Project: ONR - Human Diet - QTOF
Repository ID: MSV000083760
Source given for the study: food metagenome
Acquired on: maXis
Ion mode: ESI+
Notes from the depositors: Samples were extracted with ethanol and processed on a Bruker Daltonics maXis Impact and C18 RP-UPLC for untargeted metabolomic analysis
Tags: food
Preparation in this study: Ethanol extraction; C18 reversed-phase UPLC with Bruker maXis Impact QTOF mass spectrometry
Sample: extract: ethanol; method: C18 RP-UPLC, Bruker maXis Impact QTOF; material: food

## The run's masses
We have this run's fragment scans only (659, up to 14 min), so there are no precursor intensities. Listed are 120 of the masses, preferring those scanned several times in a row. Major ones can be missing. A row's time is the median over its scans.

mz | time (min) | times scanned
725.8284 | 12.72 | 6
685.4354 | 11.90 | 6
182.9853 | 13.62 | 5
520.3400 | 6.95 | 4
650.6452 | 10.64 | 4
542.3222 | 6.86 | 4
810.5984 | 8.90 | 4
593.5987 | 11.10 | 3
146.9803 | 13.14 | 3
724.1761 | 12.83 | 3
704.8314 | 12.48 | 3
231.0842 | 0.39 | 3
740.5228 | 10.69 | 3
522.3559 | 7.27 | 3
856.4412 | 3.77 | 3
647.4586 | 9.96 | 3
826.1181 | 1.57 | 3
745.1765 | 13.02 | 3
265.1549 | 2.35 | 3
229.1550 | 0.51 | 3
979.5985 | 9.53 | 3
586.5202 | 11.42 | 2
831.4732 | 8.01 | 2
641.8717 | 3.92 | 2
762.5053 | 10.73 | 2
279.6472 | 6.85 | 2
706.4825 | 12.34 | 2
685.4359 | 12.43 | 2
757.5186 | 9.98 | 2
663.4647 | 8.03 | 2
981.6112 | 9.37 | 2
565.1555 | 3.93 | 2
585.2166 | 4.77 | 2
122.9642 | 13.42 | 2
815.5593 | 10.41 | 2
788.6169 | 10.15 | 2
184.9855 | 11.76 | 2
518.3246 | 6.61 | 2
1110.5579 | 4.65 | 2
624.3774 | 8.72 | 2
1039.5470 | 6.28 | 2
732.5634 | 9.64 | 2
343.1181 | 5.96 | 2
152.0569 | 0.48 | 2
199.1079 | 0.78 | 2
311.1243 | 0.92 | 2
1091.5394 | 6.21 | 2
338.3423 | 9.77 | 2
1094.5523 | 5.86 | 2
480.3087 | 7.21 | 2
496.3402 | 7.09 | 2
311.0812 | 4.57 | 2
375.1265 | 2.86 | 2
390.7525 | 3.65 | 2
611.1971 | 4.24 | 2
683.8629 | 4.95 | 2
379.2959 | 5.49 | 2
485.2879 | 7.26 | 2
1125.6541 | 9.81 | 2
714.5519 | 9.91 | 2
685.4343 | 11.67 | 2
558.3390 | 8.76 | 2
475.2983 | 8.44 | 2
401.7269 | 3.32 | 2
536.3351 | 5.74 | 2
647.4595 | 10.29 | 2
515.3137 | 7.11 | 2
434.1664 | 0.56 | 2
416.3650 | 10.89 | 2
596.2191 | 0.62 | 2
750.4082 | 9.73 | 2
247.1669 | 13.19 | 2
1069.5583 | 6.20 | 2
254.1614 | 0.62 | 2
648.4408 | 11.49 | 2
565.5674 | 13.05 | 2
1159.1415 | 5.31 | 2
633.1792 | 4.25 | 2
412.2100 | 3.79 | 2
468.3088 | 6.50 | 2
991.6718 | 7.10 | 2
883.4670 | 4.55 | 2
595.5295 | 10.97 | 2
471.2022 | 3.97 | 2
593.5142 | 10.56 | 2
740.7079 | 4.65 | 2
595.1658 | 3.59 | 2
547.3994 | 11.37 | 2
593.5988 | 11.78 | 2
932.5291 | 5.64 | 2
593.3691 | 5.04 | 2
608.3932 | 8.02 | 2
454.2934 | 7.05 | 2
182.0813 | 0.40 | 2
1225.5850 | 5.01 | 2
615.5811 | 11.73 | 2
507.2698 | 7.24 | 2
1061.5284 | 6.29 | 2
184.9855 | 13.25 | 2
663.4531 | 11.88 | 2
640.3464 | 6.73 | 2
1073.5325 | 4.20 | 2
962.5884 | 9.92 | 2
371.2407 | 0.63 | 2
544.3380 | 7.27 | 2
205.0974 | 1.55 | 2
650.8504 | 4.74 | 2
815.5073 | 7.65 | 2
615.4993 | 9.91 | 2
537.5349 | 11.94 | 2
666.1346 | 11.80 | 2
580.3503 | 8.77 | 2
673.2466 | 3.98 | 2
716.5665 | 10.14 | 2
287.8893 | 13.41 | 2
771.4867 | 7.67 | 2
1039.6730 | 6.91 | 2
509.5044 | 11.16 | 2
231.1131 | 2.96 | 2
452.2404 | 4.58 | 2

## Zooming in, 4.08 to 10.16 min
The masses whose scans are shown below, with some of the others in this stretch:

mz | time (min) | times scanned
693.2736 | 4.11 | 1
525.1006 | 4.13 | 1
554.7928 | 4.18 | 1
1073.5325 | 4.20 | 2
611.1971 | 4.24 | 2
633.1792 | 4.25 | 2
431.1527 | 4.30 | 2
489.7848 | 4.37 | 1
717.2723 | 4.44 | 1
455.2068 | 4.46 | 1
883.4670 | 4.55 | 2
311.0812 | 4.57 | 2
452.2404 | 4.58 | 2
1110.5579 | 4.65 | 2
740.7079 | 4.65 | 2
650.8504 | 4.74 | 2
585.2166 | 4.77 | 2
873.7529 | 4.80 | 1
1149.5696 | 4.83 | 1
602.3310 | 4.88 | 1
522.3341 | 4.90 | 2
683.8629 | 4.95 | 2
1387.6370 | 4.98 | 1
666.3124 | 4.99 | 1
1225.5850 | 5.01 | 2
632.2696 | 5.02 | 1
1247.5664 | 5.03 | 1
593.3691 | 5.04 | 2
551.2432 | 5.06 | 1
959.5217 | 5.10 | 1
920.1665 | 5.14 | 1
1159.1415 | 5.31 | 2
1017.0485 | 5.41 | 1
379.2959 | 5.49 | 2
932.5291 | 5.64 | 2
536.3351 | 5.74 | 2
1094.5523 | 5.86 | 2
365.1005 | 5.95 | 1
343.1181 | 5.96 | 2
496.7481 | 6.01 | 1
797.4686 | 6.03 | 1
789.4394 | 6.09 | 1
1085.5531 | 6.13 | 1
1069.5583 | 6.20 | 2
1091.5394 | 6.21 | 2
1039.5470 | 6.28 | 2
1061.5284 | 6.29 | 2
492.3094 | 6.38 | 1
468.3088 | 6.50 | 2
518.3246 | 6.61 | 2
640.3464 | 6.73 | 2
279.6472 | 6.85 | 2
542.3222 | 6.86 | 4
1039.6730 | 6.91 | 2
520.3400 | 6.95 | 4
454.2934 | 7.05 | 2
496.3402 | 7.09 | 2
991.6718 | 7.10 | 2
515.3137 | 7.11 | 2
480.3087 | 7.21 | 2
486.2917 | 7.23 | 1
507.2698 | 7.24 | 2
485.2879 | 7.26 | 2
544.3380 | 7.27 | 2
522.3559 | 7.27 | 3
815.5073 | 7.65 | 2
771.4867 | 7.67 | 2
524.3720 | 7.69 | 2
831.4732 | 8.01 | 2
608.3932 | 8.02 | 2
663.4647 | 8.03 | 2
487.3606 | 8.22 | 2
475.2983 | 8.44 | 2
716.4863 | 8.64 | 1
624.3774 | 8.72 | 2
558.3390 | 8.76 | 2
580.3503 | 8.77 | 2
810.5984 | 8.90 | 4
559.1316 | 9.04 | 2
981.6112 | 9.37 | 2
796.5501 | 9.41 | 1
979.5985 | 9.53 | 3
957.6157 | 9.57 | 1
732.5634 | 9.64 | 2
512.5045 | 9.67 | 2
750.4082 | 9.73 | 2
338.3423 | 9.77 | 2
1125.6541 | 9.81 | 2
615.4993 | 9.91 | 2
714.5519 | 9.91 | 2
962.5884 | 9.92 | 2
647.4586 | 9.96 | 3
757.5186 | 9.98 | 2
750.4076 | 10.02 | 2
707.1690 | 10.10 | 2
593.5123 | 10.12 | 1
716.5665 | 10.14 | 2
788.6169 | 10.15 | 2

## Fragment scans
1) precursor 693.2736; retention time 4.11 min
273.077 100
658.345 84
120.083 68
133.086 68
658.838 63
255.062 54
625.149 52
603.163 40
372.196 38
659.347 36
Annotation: Composition C32H46NaO15+; not identified further. This scan alone may not settle the call. Much of the strong signal is not assigned to this ion.

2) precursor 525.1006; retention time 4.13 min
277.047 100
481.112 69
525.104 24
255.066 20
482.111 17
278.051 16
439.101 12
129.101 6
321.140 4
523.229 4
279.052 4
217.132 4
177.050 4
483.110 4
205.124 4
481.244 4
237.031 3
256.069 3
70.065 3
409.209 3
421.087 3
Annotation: [M+Na]+ of C24H22O12; probably Malonyldaidzin, O=C(O)CC(=O)OCC1OC(Oc2ccc3c(=O)c(-c4ccc(O)cc4)coc3c2)C(O)C(O)C1O or a near isomer.
Candidates for C24H22O12 [M+Na]+, with the chance of each:
- Malonyldaidzin, O=C(O)CC(=O)OCC1OC(Oc2ccc3c(=O)c(-c4ccc(O)cc4)coc3c2)C(O)C(O)C1O 43%
- O=C(O)CC(=O)OCC1OC(Oc2cc(O)c3c(=O)c(-c4ccccc4)coc3c2)C(O)C(O)C1O 7%
- not listed 50%
Fragment ions:
- 525.104 C24H22NaO12+ (precursor)
- 481.112 C23H22NaO10+ (CO2 lost)
- 439.101 C21H20NaO9+ (C3H2O3 lost)
- 277.047 C15H10NaO4+
- 255.066 C15H11O4+

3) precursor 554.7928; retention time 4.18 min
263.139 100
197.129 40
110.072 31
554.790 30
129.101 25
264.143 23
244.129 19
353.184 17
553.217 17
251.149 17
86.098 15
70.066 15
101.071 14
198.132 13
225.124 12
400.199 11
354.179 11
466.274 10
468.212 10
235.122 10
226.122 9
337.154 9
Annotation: Low-mass fragments fit 110.072 C5H8N3+, 101.071 C4H9N2O+, 70.066 C4H8N+. No formula scored well. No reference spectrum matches.

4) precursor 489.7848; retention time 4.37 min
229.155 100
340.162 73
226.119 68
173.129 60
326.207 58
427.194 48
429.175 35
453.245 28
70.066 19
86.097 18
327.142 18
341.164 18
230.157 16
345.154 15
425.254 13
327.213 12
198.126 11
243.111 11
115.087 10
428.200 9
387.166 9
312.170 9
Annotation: Low-mass fragments fit 173.129 C8H17N2O2+, 115.087 C5H11N2O+, 86.097 C5H12N+, 70.066 C4H8N+. No formula scored well. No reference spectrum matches.

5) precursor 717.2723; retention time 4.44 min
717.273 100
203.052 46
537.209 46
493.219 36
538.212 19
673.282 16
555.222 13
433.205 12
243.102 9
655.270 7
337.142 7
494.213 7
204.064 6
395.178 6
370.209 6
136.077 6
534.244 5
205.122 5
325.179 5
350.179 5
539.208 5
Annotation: C34H46NaO15+; most likely C34H46O15 as [M+Na]+. No structure assigned.
Candidates for C34H46O15 [M+Na]+, with the chance of each:
- Nomilin glucoside, CC(=O)OC1CC(=O)OC(C)(C)C2CC(=O)C3(C)C(CCC(C)(C(OC4OC(CO)C(O)C(O)C4O)c4ccoc4)C34OC4C(=O)O)C12C 27%
- not listed 73%
Fragment ions:
- 717.273 C34H46NaO15+ (precursor)
- 537.209 C28H34NaO9+
- 534.244 C26H39NaO10+•
- 494.213 C23H35NaO10+•
- 433.205 C18H34NaO10+
- 337.142 C19H22NaO4+
- 325.179 C19H26NaO3+
- 243.102 C15H15O3+
- 205.122 C13H17O2+
- 203.052 C6H12NaO6+

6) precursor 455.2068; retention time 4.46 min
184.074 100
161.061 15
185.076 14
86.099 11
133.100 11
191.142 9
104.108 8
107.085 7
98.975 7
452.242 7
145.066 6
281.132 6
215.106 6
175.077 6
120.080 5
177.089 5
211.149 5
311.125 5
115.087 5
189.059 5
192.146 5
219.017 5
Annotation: Low-mass fragments fit 120.080 C8H10N+, 104.108 C5H14NO+. No formula scored well. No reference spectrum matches.

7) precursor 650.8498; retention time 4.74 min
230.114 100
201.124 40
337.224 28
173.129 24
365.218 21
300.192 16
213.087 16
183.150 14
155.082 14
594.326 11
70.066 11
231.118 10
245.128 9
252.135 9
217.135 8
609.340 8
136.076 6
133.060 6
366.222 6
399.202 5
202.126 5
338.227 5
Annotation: Low-mass fragments fit 173.129 C8H17N2O2+, 155.082 C7H11N2O2+. No formula scored well. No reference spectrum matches.

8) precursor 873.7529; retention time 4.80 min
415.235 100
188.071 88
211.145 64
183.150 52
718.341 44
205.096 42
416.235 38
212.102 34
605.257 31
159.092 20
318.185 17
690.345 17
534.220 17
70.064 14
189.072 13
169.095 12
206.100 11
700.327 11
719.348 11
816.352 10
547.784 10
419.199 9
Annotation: Low-mass fragments fit 159.092 C10H11N2+. No formula scored well. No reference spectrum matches.

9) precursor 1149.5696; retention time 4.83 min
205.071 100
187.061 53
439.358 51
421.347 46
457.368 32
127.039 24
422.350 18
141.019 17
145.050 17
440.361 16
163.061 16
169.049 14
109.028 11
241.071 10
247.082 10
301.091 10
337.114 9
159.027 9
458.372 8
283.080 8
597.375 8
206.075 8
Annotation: Tentatively CC(=O)OC1C(OC2OC(C)C(O)C(O)C2O)C(C)(C)CC2C3=CCC4C5(C)CCC(OC6OC(C(=O)O)C(O)C(OC7OC(CO)C(O)C7O)C6OC6OC(CO)C(O)C(O)C6O)C(C)(C)C5CCC4(C)C3(C)CC(O)C21CO or a related isomer (C55H88O25, [M+H]+).
Fragment ions:
- 457.368 C30H49O3+
- 439.358 C30H47O2+
- 421.347 C30H45O+
- 337.114 C13H21O10+
- 301.091 C13H17O8+
- 247.082 C10H15O7+
- 241.071 C11H13O6+
- 205.071 C8H13O6+
- 187.061 C8H11O5+
- 145.050 C6H9O4+
- 141.019 C6H5O4+
- 127.039 C6H7O3+
- 109.028 C6H5O2+

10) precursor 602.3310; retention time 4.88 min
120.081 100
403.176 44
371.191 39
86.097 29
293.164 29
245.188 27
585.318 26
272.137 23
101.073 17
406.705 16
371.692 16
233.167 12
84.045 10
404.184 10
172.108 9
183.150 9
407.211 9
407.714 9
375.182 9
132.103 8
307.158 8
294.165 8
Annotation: Low-mass fragments fit 172.108 C7H14N3O2+, 132.103 C6H14NO2+, 120.081 C8H10N+, 86.097 C5H12N+, 84.045 C4H6NO+. No formula scored well. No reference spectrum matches.

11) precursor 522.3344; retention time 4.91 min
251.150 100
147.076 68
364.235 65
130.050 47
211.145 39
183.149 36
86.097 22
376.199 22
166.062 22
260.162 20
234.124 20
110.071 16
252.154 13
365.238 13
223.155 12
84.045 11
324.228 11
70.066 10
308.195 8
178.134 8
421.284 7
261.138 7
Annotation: Low-mass fragments fit 147.076 C5H11N2O3+, 130.050 C5H8NO3+, 110.071 C5H8N3+, 86.097 C5H12N+, 70.066 C4H8N+. No formula scored well. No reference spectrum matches.

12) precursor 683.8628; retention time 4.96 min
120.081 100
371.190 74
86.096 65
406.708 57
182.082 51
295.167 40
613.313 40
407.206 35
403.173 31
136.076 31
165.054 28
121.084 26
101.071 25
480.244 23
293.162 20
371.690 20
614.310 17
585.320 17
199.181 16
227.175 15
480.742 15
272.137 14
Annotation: Low-mass fragments fit 136.076 C8H10NO+, 120.081 C8H10N+, 101.071 C4H9N2O+, 86.096 C5H12N+. No formula scored well. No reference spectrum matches.

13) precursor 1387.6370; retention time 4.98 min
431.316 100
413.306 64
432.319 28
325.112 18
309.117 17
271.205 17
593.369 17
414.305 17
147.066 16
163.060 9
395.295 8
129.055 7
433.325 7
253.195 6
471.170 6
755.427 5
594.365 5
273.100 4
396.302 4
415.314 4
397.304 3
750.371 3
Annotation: Low-mass fragments fit 147.066 C7H7N4+, 129.055 C6H9O3+. No formula scored well. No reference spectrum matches.

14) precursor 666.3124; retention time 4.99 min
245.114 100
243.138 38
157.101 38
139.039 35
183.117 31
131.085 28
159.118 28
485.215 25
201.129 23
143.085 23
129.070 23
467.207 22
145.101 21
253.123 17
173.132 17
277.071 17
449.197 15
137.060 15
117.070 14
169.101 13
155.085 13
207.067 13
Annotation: Composition C33H48NO13+; not identified further.
Fragment ions:
- 277.071 C14H13O6+
- 253.123 C17H17O2+
- 243.138 C16H19O2+
- 201.129 C14H17O+
- 183.117 C14H15+
- 173.132 C13H17+
- 169.101 C13H13+
- 159.118 C12H15+
- 157.101 C12H13+
- 155.085 C12H11+
- 145.101 C11H13+
- 139.039 C7H7O3+
- 137.060 C8H9O2+
- 129.070 C10H9+
- 117.070 C9H9+

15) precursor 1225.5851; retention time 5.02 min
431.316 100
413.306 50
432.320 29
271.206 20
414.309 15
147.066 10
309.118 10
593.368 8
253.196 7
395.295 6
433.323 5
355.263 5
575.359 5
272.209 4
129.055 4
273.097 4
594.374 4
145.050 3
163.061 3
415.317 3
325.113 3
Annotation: Level 2: C57H92O28 | [M+H]+ | CC1OC(OC2C(CO)OC(OC3CCC4(C)C(=CCC5C4CCC4(C)C5CC5OC6(CCC(C)(COC7OC(CO)C(O)C(O)C7O)O6)C(C)C54)C3)C(OC3OC(CO)C(O)C(OC4OC(CO)C(O)C(O)C4O)C3O)C2O)C(O)C(O)C1O No standard was run, so an isomer is possible.
Fragment ions:
- 431.316 C27H43O4+
- 413.306 C27H41O3+
- 395.295 C27H39O2+
- 355.263 C24H35O2+
- 325.113 C12H21O10+
- 309.118 C12H21O9+
- 273.097 C12H17O7+
- 271.206 C19H27O+
- 253.196 C19H25+
- 163.061 C6H11O5+
- 147.066 C6H11O4+
- 145.050 C6H9O4+
- 129.055 C6H9O3+

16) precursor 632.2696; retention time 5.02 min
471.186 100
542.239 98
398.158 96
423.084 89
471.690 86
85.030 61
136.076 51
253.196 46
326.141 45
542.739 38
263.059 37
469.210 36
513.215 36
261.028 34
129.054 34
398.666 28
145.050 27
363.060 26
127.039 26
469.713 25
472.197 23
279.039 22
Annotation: Low-mass fragments fit 145.050 C6H9O4+, 136.076 C8H10NO+, 127.039 C6H7O3+. No formula scored well. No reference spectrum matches.

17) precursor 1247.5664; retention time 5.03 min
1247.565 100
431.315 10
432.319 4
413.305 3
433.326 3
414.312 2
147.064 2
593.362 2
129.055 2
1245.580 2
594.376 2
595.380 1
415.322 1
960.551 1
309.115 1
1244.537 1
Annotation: Appears at about the same time as scan 15, and the two masses fit one molecule, C57H92O28, as [M+H]+ there and [M+Na]+ here. The ion is then C57H92NaO28+.
Candidates for C57H92O28 [M+Na]+, with the chance of each:
- CC1OC(OC2C(CO)OC(OC3CCC4(C)C(=CCC5C4CCC4(C)C5CC5OC6(CCC(C)(COC7OC(CO)C(O)C(O)C7O)O6)C(C)C54)C3)C(OC3OC(CO)C(O)C(OC4OC(CO)C(O)C(O)C4O)C3O)C2O)C(O)C(O)C1O 14%
- Platycodin D, CC1OC(OC2C(OC(=O)C34CCC(C)(C)CC3C3=CCC5C6(C)CC(O)C(OC7OC(CO)C(O)C(O)C7O)C(CO)(CO)C6CCC5(C)C3(C)CC4O)OCC(O)C2O)C(O)C(O)C1OC1OCC(O)C(OC2OCC(O)(CO)C2O)C1O 4%
- Avenacoside B, CC1OC(OC2C(OC3CCC4(C)C(=CCC5C4CCC4(C)C5CC5OC6(CCC(C)(COC7OC(CO)C(O)C(O)C7O)O6)C(C)C54)C3)OC(CO)C(OC3OC(CO)C(O)C(OC4OC(CO)C(O)C(O)C4O)C3O)C2O)C(O)C(O)C1O 3%
- not listed 79%
Fragment ions:
- 1247.565 C57H92NaO28+ (precursor)
- 431.315 C27H43O4+
- 415.322 C27H43O3+
- 414.312 C25H43NaO3+•
- 129.055 C6H9O3+

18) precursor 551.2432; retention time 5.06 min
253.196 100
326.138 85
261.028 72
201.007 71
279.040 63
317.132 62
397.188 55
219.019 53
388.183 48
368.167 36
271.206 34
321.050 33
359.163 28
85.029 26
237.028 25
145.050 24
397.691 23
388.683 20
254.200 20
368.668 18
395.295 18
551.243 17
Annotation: Low-mass fragments fit 145.050 C6H9O4+. No formula scored well. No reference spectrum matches.

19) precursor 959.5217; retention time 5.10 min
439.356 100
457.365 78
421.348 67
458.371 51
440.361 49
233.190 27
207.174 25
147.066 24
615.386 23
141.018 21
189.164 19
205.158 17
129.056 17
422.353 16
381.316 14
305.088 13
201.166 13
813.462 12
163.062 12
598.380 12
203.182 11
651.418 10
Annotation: Composition C48H79O19+; not identified further.

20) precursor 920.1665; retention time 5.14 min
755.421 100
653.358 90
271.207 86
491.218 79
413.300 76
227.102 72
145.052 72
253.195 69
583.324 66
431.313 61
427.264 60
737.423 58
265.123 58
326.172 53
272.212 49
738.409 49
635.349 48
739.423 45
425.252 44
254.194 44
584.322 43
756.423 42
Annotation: No formula scored well. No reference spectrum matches.

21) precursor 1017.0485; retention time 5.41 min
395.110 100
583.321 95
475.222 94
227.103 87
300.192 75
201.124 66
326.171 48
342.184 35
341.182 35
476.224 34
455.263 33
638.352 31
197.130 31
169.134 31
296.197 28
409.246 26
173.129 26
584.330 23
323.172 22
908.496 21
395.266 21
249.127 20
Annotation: Low-mass fragments fit 173.129 C8H17N2O2+. No formula scored well. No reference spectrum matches.

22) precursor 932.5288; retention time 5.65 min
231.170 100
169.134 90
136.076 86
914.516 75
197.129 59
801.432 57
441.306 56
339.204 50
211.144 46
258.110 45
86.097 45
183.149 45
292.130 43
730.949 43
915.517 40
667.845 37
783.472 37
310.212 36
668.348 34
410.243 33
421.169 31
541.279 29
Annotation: Low-mass fragments fit 169.134 C9H17N2O+, 136.076 C8H10NO+. No formula scored well. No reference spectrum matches.

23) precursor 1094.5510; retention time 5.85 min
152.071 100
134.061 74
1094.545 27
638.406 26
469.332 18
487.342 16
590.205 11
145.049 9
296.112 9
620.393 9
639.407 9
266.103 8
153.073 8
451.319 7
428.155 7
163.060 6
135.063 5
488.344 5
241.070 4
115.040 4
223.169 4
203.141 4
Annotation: Tentatively avenacin A-1, CNc1ccccc1C(=O)OC1CC2(C)C(O)CC3(C)C4(C)CCC5C(C)(CO)C(OC6OCC(OC7OC(CO)C(O)C(O)C7O)C(O)C6OC6OC(CO)C(O)C(O)C6O)CCC5(C)C4CC4OC43C2CC1(C)C=O or a related isomer (C55H83NO21, [M+H]+).
Fragment ions:
- 1094.545 C55H84NO21+ (precursor)
- 638.406 C38H56NO7+
- 487.342 C30H47O5+
- 469.332 C30H45O4+
- 428.155 C19H26NO10+
- 266.103 C13H16NO5+
- 163.060 C6H11O5+
- 152.071 C8H10NO2+
- 145.049 C6H9O4+
- 134.061 C8H8NO+

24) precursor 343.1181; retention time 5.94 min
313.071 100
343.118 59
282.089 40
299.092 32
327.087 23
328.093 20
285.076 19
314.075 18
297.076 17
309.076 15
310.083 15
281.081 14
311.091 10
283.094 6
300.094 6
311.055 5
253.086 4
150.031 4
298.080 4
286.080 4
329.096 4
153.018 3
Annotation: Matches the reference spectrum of Scutellarein tetramethyl ether. Formula C19H18O6, ion [M+H]+, structure c1cc(OC)ccc1-c1cc(=O)c2c(OC)c(OC)c(OC)cc2o1.
Fragment ions:
- 343.118 C19H19O6+ (precursor)
- 327.087 C18H15O6+ (CH4 lost)
- 313.071 C17H13O6+ (C2H6 lost)
- 310.083 C18H14O5+•
- 309.076 C18H13O5+
- 299.092 C17H15O5+ (C2H4O lost)
- 297.076 C17H13O5+ (C2H6O lost)
- 285.076 C16H13O5+ (C3H6O lost)
- 282.089 C17H14O4+•
- 281.081 C17H13O4+ (C2H6O2 lost)
- 253.086 C16H13O3+ (C3H6O3 lost)
- 153.018 C7H5O4+

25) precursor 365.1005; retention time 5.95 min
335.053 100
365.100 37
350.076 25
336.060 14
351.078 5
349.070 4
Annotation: Elutes with scan 24, and together they fit one molecule, C19H18O6, as [M+H]+ there and [M+Na]+ here. Going by this scan only: Tentatively 6-Demethoxytangeretin, COc1ccc(-c2cc(=O)c3c(OC)cc(OC)c(OC)c3o2)cc1 or a related isomer (C19H18O6, [M+Na]+).
Fragment ions:
- 365.100 C19H18NaO6+ (precursor)
- 350.076 C18H15NaO6+•
- 335.053 C17H12NaO6+ (C2H6 lost)

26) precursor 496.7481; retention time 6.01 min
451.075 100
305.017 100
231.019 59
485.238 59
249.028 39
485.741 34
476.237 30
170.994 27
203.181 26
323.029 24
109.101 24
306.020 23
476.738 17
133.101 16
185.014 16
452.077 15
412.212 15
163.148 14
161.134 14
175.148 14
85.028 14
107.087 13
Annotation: Low-mass fragments fit 163.148 C12H19+, 133.101 C10H13+, 109.101 C8H13+. No formula scored well. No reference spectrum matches.

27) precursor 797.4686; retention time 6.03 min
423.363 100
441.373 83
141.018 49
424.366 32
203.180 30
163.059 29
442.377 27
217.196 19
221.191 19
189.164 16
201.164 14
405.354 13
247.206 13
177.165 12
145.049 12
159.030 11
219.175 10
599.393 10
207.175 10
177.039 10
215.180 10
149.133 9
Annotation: Tentatively Soyasaponin III, CC1(C)CC(O)C2(C)CCC3(C)C(=CCC4C5(C)CCC(OC6OC(C(=O)O)C(O)C(O)C6OC6OC(CO)C(O)C(O)C6O)C(C)(CO)C5CCC43C)C2C1 or a related isomer (C42H68O14, [M+H]+). Likely class: Prenol lipids.
Fragment ions:
- 599.393 C36H55O7+
- 441.373 C30H49O2+
- 423.363 C30H47O+
- 247.206 C17H27O+
- 221.191 C15H25O+
- 219.175 C15H23O+
- 217.196 C16H25+
- 215.180 C16H23+
- 207.175 C14H23O+
- 203.180 C15H23+
- 201.164 C15H21+
- 189.164 C14H21+
- 177.165 C13H21+
- 163.059 C6H11O5+
- 159.030 C6H7O5+
- 149.133 C11H17+
- 145.049 C6H9O4+
- 141.018 C6H5O4+

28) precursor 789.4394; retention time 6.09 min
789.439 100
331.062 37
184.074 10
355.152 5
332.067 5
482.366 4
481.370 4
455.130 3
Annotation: Ion formula probably C41H66NaO13+.

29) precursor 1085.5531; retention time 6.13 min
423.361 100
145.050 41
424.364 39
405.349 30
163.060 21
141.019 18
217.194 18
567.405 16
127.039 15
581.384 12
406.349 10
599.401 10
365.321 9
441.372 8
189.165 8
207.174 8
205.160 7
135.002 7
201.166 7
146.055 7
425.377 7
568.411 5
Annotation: Composition C54H85O22+; not identified further.

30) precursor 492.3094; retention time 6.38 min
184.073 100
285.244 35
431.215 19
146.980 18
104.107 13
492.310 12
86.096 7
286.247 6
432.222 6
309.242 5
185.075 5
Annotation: C24H47NO7P+; most likely C24H46NO7P as [M+H]+. No structure assigned.
Fragment ions:
- 492.310 C24H47NO7P+ (precursor)
- 309.242 C19H33O3+
- 285.244 C17H33O3+
- 184.073 C5H15NO4P+
- 104.107 C5H14NO+
- 86.096 C5H12N+

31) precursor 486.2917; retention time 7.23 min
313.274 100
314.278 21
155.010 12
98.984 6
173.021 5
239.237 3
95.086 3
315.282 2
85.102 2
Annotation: Tentatively the lipid LPG 16:0 (C22H45O9P, [M+H]+). The selected precursor is its M+1 isotope peak.

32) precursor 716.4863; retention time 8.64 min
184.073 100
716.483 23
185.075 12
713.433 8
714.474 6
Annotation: Probably PS O-32:3, C38H70NO9P, as [M+H]+.
Fragment ions:
- 716.483 C38H71NO9P+ (precursor)
- 184.073 C5H15NO4P+

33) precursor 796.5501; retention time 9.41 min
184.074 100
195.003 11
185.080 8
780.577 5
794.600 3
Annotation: C44H79NO9P+; most likely C44H78NO9P as [M+H]+. No structure assigned.
Fragment ions:
- 184.074 C5H15NO4P+

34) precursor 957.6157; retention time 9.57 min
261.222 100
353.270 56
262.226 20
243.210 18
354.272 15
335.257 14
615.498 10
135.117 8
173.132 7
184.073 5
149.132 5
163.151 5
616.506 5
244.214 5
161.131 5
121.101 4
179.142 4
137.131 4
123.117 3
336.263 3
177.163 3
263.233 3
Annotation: Low-mass fragments fit 173.132 C13H17+, 135.117 C10H15+. No formula scored well. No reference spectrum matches.

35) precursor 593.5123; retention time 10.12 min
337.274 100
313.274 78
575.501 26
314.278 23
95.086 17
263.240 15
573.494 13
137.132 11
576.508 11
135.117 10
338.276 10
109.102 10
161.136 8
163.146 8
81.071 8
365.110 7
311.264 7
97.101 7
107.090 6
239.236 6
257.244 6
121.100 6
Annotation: Losses from the precursor: H2O to 575.501. Low-mass fragments fit 135.117 C10H15+, 109.102 C8H13+, 97.101 C7H13+, 95.086 C7H11+. Tentative formulas, best first: C35H70NaO5+, score 0.09. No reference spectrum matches.

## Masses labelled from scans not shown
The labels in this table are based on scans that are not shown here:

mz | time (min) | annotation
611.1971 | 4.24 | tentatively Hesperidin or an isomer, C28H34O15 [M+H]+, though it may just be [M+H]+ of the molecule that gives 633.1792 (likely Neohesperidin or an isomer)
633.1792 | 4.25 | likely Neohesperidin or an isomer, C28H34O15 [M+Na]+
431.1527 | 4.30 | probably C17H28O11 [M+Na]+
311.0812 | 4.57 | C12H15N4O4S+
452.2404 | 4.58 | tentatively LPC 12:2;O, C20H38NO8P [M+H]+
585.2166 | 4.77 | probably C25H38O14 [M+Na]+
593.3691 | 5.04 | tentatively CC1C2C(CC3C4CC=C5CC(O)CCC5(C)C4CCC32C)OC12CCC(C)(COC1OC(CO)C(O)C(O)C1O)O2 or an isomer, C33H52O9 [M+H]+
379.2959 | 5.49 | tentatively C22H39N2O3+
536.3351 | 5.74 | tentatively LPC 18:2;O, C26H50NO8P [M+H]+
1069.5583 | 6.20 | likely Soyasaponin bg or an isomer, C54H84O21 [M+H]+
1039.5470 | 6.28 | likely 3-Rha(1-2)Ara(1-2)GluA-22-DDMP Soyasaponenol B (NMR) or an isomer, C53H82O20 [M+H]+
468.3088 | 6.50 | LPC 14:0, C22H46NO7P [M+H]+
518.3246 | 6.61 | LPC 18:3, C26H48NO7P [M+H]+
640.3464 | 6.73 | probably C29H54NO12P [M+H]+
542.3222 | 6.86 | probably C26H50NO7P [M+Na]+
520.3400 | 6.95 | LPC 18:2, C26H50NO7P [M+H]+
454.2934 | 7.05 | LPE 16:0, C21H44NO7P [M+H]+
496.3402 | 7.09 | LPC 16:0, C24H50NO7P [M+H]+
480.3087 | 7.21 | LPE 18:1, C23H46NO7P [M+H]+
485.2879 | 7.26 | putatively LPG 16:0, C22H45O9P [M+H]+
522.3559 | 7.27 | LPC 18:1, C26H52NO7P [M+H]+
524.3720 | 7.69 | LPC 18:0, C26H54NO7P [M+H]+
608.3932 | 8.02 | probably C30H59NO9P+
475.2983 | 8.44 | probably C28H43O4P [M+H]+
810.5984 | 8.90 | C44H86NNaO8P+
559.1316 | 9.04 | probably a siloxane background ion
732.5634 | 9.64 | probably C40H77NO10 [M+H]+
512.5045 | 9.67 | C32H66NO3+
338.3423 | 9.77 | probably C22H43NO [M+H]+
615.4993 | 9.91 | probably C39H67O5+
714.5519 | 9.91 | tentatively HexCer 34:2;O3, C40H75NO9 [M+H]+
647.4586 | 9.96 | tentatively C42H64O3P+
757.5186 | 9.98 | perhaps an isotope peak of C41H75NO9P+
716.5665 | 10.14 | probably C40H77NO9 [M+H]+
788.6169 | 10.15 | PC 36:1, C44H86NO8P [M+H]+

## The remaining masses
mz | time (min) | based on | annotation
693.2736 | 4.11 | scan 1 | probably C32H46NaO15+ (the spectrum may be mixed)
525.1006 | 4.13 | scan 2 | likely Malonyldaidzin or an isomer, C24H22O12 [M+Na]+
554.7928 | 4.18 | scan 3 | unknown
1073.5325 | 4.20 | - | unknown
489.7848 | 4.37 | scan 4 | unknown
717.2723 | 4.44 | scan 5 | probably C34H46O15 [M+Na]+
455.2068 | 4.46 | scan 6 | unknown
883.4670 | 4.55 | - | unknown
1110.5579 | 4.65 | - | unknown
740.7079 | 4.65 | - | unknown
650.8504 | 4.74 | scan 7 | unknown
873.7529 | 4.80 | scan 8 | unknown
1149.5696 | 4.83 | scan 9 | tentatively CC(=O)OC1C(OC2OC(C)C(O)C(O)C2O)C(C)(C)CC2C3=CCC4C5(C)CCC(OC6OC(C(=O)O)C(O)C(OC7OC(CO)C(O)C7O)C6OC6OC(CO)C(O)C(O)C6O)C(C)(C)C5CCC4(C)C3(C)CC(O)C21CO or an isomer, C55H88O25 [M+H]+
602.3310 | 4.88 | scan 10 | unknown
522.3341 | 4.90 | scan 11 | unknown
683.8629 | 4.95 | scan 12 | unknown
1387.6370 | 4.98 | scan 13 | unknown
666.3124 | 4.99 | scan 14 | C33H48NO13+
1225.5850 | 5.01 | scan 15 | putatively CC1OC(OC2C(CO)OC(OC3CCC4(C)C(=CCC5C4CCC4(C)C5CC5OC6(CCC(C)(COC7OC(CO)C(O)C(O)C7O)O6)C(C)C54)C3)C(OC3OC(CO)C(O)C(OC4OC(CO)C(O)C(O)C4O)C3O)C2O)C(O)C(O)C1O or an isomer, C57H92O28 [M+H]+
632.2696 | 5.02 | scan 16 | unknown
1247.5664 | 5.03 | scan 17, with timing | probably [M+Na]+ of the molecule that gives 1225.5850 (C57H92O28)
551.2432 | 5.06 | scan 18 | unknown
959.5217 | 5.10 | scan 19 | probably C48H79O19+
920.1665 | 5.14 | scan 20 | unknown
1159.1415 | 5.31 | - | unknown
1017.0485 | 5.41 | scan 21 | unknown
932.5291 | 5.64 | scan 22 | unknown
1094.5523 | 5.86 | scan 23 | tentatively avenacin A-1 or an isomer, C55H83NO21 [M+H]+
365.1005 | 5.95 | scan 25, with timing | tentatively 6-Demethoxytangeretin or an isomer, C19H18O6 [M+Na]+, though it may just be [M+Na]+ of the molecule that gives 343.1181 (putatively Scutellarein tetramethyl ether)
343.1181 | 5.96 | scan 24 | putatively Scutellarein tetramethyl ether, C19H18O6 [M+H]+
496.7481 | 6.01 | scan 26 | unknown
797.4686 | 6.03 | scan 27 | tentatively Soyasaponin III or an isomer, C42H68O14 [M+H]+
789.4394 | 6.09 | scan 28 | tentatively C41H66NaO13+
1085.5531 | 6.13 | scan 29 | probably C54H85O22+
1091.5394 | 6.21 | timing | probably [M+Na]+ of the molecule that gives 1069.5583 (likely Soyasaponin bg or an isomer)
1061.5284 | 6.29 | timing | probably [M+Na]+ of the molecule that gives 1039.5470 (C53H82O20)
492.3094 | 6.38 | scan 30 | probably C24H46NO7P [M+H]+
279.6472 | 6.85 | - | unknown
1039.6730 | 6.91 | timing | probably [2M+H]+ of the molecule that gives 520.3400 (LPC 18:2)
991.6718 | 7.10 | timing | probably [2M+H]+ of the molecule that gives 496.3402 (LPC 16:0)
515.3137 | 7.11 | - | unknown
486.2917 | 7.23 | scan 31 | perhaps an isotope peak of C22H46O9P+
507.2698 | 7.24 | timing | probably [M+Na]+ of the molecule that gives 485.2879 (putatively LPG 16:0)
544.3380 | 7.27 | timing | probably [M+Na]+ of the molecule that gives 522.3559 (LPC 18:1)
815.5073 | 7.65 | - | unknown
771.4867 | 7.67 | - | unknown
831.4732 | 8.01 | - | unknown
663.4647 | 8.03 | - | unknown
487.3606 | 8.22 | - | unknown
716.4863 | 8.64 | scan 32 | likely PS O-32:3, C38H70NO9P [M+H]+
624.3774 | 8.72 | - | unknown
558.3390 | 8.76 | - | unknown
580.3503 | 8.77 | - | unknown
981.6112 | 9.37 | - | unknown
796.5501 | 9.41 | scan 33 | probably C44H78NO9P [M+H]+
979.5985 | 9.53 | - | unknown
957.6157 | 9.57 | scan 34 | unknown
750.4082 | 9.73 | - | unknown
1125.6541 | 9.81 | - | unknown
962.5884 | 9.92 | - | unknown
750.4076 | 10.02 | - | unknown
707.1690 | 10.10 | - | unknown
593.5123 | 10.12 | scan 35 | unknown

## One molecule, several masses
- At 5.01 min, 2 masses probably come from one molecule, putatively CC1OC(OC2C(CO)OC(OC3CCC4(C)C(=CCC5C4CCC4(C)C5CC5OC6(CCC(C)(COC7OC(CO)C(O)C(O)C7O)O6)C(C)C54)C3)C(OC3OC(CO)C(O)C(OC4OC(CO)C(O)C(O)C4O)C3O)C2O)C(O)C(O)C1O or an isomer (C57H92O28): 1225.5850 [M+H]+ and 1247.5664 [M+Na]+.
- At 6.20 min, 2 masses probably come from one molecule, likely Soyasaponin bg or an isomer (C54H84O21): 1069.5583 [M+H]+ and 1091.5394 [M+Na]+.
- At 6.28 min, 2 masses probably come from one molecule, likely 3-Rha(1-2)Ara(1-2)GluA-22-DDMP Soyasaponenol B (NMR) or an isomer (C53H82O20): 1039.5470 [M+H]+ and 1061.5284 [M+Na]+.
- At 6.95 min, 2 masses probably come from one molecule, LPC 18:2 (C26H50NO7P): 520.3400 [M+H]+ and 1039.6730 [2M+H]+.
- At 7.09 min, 2 masses probably come from one molecule, LPC 16:0 (C24H50NO7P): 496.3402 [M+H]+ and 991.6718 [2M+H]+.
- At 7.26 min, 2 masses probably come from one molecule, putatively LPG 16:0 (C22H45O9P): 485.2879 [M+H]+ and 507.2698 [M+Na]+.
- At 7.27 min, 2 masses probably come from one molecule, LPC 18:1 (C26H52NO7P): 522.3559 [M+H]+ and 544.3380 [M+Na]+.